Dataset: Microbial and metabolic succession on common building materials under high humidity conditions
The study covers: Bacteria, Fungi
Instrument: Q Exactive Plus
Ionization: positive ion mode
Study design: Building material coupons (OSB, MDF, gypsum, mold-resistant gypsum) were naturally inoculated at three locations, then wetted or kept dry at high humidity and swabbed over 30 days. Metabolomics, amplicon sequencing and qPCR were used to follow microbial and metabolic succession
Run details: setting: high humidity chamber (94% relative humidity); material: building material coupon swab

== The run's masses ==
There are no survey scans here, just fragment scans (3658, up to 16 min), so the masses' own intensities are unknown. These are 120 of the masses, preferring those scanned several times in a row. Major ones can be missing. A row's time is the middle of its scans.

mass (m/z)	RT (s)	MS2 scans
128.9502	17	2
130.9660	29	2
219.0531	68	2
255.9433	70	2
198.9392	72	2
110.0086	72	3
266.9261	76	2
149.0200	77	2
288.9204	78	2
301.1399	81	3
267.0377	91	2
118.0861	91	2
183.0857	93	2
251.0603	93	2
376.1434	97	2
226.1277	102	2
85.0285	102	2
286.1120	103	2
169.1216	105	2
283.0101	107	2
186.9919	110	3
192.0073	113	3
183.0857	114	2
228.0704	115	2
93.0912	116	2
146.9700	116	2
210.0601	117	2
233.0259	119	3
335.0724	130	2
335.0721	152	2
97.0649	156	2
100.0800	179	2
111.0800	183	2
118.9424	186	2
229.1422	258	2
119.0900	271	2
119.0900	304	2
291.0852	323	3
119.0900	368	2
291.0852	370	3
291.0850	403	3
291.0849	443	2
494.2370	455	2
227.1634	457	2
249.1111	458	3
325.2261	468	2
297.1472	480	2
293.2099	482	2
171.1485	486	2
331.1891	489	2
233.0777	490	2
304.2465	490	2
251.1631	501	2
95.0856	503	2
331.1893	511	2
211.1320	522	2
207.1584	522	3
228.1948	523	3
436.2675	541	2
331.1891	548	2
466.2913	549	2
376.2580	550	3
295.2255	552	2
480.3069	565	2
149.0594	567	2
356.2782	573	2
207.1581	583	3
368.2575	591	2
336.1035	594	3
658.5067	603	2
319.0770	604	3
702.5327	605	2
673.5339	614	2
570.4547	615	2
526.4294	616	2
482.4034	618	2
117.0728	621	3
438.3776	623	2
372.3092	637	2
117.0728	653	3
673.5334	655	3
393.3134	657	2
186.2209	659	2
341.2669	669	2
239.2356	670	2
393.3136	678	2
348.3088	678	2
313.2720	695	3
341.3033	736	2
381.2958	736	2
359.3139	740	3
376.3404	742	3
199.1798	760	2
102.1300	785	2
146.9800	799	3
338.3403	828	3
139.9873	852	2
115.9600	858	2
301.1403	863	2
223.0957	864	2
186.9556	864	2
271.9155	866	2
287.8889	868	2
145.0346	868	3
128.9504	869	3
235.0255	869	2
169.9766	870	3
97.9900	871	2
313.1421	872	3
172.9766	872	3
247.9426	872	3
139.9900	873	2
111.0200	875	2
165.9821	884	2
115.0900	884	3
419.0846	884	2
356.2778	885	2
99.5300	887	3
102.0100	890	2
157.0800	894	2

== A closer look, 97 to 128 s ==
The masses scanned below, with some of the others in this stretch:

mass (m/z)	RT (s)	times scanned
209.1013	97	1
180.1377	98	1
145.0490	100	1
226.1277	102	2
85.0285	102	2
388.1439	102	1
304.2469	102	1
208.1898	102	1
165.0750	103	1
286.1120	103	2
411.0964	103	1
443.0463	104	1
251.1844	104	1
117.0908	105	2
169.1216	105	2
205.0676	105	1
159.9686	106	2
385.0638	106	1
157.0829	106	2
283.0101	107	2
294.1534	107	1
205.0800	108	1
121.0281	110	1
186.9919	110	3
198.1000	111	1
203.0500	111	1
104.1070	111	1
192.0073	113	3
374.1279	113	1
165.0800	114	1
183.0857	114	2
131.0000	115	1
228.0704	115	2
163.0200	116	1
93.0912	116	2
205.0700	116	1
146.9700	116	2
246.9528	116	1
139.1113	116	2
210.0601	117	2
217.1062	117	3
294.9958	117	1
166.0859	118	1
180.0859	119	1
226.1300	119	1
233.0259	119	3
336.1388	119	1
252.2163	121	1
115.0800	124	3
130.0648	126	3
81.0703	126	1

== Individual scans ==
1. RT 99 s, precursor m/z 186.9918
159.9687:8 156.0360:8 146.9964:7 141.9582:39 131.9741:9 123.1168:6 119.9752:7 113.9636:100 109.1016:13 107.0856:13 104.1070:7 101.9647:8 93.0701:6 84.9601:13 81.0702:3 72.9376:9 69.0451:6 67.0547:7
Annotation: Likely inorganic or metal-containing ion.

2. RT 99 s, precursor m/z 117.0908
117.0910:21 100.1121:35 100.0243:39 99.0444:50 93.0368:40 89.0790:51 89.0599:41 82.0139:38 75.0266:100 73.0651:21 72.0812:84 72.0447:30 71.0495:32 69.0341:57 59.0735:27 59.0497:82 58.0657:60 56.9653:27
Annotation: Assigned product ions: 89.0599 C4H9O2+, 71.0495 C4H7O+, 69.0341 C4H5O+, 59.0497 C3H7O+. Best ion formula, uncertain: C6H13O2+. Some main peaks are unassigned, so the spectrum may be mixed.

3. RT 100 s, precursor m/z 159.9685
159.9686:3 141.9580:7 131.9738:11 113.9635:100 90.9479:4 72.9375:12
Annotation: Likely inorganic or metal-containing ion.

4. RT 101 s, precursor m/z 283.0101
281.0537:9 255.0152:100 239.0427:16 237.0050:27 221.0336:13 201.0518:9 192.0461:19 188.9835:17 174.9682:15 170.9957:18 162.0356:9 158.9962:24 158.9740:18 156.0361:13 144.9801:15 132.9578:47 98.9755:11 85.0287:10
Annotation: Likely metal adduct ion.

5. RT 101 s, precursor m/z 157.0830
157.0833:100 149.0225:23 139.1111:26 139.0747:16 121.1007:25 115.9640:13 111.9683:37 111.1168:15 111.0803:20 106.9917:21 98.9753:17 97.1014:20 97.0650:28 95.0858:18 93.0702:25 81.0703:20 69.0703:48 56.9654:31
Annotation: Best ion formula, uncertain: C6H14NaO3+. A better scan would help confirm this. Some main peaks are unassigned, so the spectrum may be mixed.

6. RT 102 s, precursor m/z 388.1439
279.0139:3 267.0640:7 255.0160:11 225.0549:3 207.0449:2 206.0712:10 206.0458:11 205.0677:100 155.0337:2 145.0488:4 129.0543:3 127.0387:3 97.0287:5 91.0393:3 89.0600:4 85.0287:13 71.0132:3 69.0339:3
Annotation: C13H26NO12+; most likely C13H22O12 as [M+NH4]+. No structure assigned. Some main peaks are unassigned, so the spectrum may be mixed.

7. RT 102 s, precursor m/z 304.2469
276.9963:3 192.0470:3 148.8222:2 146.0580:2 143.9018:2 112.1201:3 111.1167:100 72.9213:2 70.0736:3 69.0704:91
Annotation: Assigned product ions: 111.1167 C8H15+, 69.0704 C5H9+. [M+NH4]+ of C16H30O4; best candidate, uncertain: 2,2,4-Trimethyl-1,3-pentadienol diisobutyrate, CC(C)C(=O)OCC(C)(C)C(OC(=O)C(C)C)C(C)C. Class: Carboxylic acids and derivatives.
Chance of each structure for C16H30O4 [M+NH4]+: 0.65 2,2,4-Trimethyl-1,3-pentadienol diisobutyrate, CC(C)C(=O)OCC(C)(C)C(OC(=O)C(C)C)C(C)C | 0.04 (3-butanoyloxy-2,2,4-trimethylpentyl) butanoate, CCCC(=O)OCC(C)(C)C(OC(=O)CCC)C(C)C | 0.31 something else

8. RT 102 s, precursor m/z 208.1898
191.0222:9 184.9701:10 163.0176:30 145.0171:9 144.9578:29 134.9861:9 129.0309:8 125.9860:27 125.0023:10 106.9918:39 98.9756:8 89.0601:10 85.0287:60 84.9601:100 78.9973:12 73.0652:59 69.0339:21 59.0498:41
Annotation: Best ion formula, uncertain: C10H26NO3+. Some main peaks are unassigned, so the spectrum may be mixed.

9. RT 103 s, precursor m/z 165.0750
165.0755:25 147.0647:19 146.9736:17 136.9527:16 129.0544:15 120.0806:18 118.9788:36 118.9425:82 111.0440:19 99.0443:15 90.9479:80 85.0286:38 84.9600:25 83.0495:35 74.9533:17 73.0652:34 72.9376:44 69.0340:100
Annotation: Neutral losses: H2O to 147.0647, 2 H2O to 129.0544, 3 H2O to 111.0440. Low-mass fragments fit 99.0443 C5H7O2+, 73.0652 C4H9O+.

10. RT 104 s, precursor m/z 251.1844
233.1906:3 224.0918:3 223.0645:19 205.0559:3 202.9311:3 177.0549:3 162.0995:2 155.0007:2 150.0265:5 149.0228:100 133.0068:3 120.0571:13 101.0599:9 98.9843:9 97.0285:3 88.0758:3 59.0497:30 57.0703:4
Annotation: Best ion formula, uncertain: C12H27O5+. This spectrum alone may not be enough to confirm it. Some main peaks are unassigned, so the spectrum may be mixed.

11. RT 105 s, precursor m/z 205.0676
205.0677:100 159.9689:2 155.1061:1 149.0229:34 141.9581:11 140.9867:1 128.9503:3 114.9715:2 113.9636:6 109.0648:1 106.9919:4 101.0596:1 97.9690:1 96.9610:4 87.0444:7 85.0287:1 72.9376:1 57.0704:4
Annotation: Best ion formula, uncertain: C6H14NaO6+.

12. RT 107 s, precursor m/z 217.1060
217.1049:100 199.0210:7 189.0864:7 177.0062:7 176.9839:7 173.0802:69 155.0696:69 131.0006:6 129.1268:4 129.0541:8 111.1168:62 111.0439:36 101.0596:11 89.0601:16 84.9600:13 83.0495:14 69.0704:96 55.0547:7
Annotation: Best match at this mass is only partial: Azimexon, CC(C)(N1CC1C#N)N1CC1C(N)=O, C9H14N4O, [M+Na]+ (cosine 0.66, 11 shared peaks). Formula candidates: C10H17O5+ 0.88. Top candidate: [M+H]+ of C10H16O5. Low-mass fragments fit 111.1168 C8H15+, 89.0601 C4H9O2+, 83.0495 C5H7O+, 69.0704 C5H9+, 55.0547 C4H7+.

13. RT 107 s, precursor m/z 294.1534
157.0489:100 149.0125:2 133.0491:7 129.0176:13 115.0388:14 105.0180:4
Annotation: Likely Triethyl citrate, CCOC(=O)CC(O)(CC(=O)OCC)C(=O)OCC (C12H20O7, [M+NH4]+). Class: Carboxylic acids and derivatives.
Chance of each structure for C12H20O7 [M+NH4]+: 0.86 Triethyl citrate, CCOC(=O)CC(O)(CC(=O)OCC)C(=O)OCC | 0.14 something else

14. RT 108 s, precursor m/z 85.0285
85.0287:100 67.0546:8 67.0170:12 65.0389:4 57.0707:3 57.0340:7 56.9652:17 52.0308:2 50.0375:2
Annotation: Composition C4H5O2+; not identified further. A better scan would help confirm this.

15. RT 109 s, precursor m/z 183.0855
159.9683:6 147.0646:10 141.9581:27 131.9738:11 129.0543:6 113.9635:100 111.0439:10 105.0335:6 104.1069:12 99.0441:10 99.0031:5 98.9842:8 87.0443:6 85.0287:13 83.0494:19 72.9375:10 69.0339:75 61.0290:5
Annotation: Fragment formulas: 85.0287 C4H5O2+, 83.0494 C5H7O+, 69.0339 C4H5O+. Composition C6H15O6+; not identified further. Some main peaks are unassigned, so the spectrum may be mixed.

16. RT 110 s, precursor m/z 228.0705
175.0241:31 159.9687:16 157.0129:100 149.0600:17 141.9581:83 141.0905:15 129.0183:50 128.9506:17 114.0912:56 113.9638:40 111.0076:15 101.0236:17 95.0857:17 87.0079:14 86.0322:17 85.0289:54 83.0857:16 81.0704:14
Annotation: C6H14NO8+; most likely C6H10O8 as [M+NH4]+. No structure assigned.

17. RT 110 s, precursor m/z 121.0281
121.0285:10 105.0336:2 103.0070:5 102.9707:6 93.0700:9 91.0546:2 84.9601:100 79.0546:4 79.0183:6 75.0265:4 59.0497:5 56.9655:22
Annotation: Best ion formula, uncertain: C7H5O2+. May be an in-source fragment. Some main peaks are unassigned, so the spectrum may be mixed.

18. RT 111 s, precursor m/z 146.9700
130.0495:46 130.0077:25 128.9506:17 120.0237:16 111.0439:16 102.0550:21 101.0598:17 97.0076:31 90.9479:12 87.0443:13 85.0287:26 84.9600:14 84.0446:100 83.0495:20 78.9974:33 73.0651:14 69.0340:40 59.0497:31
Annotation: Unknown.

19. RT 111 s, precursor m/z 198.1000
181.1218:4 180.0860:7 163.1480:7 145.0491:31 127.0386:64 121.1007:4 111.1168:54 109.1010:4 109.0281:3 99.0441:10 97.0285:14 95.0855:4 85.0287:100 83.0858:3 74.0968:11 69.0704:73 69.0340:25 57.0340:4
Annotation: Low-mass fragments fit 74.0968 C4H12N+, 69.0704 C5H9+.

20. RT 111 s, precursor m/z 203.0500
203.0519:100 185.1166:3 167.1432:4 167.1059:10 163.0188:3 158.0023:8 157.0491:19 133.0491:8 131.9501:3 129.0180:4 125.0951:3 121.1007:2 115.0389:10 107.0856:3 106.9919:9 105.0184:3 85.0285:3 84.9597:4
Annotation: Low-mass fragments fit 115.0389 C5H7O3+, 85.0285 C4H5O2+.

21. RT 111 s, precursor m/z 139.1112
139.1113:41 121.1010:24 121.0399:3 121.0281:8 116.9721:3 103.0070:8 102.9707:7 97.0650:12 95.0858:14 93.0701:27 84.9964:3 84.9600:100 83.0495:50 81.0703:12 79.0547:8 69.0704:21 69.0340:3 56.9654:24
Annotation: Composition C9H15O+; not identified further.
Chance of each structure for C9H14O [M+H]+: 0.14 Trans,cis-2,6-Nonadienal, CCC=CCCC=CC=O | 0.05 7-methyloct-6-en-1-yn-3-ol, C#CC(O)CCC=C(C)C | 0.05 CC(C)C1C=CC(=O)CC1 | 0.76 something else

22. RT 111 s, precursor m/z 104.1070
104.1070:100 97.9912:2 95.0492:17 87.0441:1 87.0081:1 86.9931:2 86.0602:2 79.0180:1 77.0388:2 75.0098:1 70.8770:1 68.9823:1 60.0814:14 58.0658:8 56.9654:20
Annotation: Fragments: 60.0814 C3H10N+, 58.0658 C3H8N+. Best ion formula, uncertain: C5H14NO+.

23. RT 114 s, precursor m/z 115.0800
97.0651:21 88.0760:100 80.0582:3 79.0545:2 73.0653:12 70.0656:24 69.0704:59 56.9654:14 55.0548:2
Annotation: No confident match or formula.

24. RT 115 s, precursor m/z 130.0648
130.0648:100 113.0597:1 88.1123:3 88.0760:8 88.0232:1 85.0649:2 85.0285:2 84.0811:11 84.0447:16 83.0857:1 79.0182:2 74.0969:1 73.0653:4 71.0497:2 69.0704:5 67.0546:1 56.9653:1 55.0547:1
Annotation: Low-mass fragments fit 73.0653 C4H9O+, 71.0497 C4H7O+, 69.0704 C5H9+, 67.0546 C5H7+, 55.0547 C4H7+.

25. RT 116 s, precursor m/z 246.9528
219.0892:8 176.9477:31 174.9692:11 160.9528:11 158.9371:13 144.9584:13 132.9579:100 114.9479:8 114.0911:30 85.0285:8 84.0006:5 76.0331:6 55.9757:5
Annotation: Likely inorganic or metal-containing ion.

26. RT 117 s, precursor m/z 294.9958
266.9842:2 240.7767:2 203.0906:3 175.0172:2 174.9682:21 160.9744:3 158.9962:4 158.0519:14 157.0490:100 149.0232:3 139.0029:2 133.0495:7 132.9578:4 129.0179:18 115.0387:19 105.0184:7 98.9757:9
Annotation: Low-mass fragments fit 115.0387 C5H7O3+, 105.0184 C3H5O4+.

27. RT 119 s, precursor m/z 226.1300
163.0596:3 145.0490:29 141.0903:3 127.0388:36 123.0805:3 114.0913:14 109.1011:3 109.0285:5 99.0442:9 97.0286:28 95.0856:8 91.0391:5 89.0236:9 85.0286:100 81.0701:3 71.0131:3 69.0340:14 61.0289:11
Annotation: Low-mass fragments fit 95.0856 C7H11+, 61.0289 C2H5O2+.

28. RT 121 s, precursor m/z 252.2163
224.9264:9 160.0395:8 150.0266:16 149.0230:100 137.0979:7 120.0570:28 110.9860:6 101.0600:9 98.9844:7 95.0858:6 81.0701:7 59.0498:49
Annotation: No annotation.

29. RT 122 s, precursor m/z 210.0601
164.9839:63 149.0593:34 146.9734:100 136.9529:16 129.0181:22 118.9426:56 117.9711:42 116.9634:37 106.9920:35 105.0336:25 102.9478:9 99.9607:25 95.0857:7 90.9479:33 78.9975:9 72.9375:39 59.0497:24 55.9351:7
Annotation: Composition C6H12NO7+; not identified further. Some main peaks are unassigned, so the spectrum may be mixed.

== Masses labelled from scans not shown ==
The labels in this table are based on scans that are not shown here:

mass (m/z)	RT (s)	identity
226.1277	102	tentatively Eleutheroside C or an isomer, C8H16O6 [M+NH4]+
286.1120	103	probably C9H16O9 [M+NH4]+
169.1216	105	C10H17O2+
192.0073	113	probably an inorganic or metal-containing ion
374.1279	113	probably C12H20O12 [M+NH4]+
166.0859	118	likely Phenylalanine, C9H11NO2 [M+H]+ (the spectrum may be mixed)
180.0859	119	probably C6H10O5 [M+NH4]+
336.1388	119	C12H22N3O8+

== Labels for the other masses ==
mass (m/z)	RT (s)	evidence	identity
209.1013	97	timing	probably [M+H]+ of the molecule that gives 226.1277 (tentatively Eleutheroside C or an isomer)
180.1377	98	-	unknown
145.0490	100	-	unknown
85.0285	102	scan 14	probably C4H5O2+
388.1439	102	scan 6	probably C13H22O12 [M+NH4]+ (the spectrum may be mixed)
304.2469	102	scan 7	tentatively 2,2,4-Trimethyl-1,3-pentadienol diisobutyrate, C16H30O4 [M+NH4]+, usually a lab contaminant
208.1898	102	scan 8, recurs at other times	tentatively C10H26NO3+ (the spectrum may be mixed) (perhaps background, or a peak's tail)
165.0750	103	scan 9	unknown
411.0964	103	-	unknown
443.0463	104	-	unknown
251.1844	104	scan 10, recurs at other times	tentatively C12H27O5+ (the spectrum may be mixed) (perhaps background, or a peak's tail)
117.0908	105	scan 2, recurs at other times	tentatively C6H13O2+ (the spectrum may be mixed) (perhaps background, or a peak's tail)
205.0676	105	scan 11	tentatively C6H14NaO6+
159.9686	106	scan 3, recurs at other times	probably an inorganic or metal-containing ion (perhaps background, or a peak's tail)
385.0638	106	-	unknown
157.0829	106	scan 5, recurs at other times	tentatively C6H14NaO3+ (the spectrum may be mixed) (perhaps background, or a peak's tail)
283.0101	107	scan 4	probably a metal adduct ion
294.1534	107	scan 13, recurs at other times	likely Triethyl citrate, C12H20O7 [M+NH4]+, usually a lab contaminant (perhaps background, or a peak's tail)
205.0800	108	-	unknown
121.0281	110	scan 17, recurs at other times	tentatively C7H5O2+ (the spectrum may be mixed) (perhaps background, or a peak's tail)
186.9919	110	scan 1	probably an inorganic or metal-containing ion
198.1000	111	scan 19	unknown
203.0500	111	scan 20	unknown
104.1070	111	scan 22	tentatively C5H14NO+
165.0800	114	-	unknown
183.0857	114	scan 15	probably C6H15O6+ (the spectrum may be mixed)
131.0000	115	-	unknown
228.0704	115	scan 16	probably C6H10O8 [M+NH4]+
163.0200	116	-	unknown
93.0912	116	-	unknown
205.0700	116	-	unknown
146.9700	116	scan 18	unknown
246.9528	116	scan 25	probably an inorganic or metal-containing ion
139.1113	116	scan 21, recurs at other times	C9H15O+ (perhaps background, or a peak's tail)
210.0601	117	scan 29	probably C6H12NO7+ (the spectrum may be mixed)
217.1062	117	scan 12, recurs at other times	unknown (perhaps background, or a peak's tail)
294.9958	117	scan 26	unknown
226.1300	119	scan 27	unknown
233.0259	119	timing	probably [M+Na]+ of the molecule that gives 228.0704 (C6H10O8)
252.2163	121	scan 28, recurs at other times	unknown (perhaps background, or a peak's tail)
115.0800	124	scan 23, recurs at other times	unknown (perhaps background, or a peak's tail)
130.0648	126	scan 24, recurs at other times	unknown (perhaps background, or a peak's tail)
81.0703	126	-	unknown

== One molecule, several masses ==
- At 102 s, 2 masses probably come from one molecule, tentatively Eleutheroside C or an isomer (C8H16O6): 226.1277 [M+NH4]+ and 209.1013 [M+H]+.
- At 115 s, 2 masses probably come from one molecule, C6H10O8: 228.0704 [M+NH4]+ and 233.0259 [M+Na]+.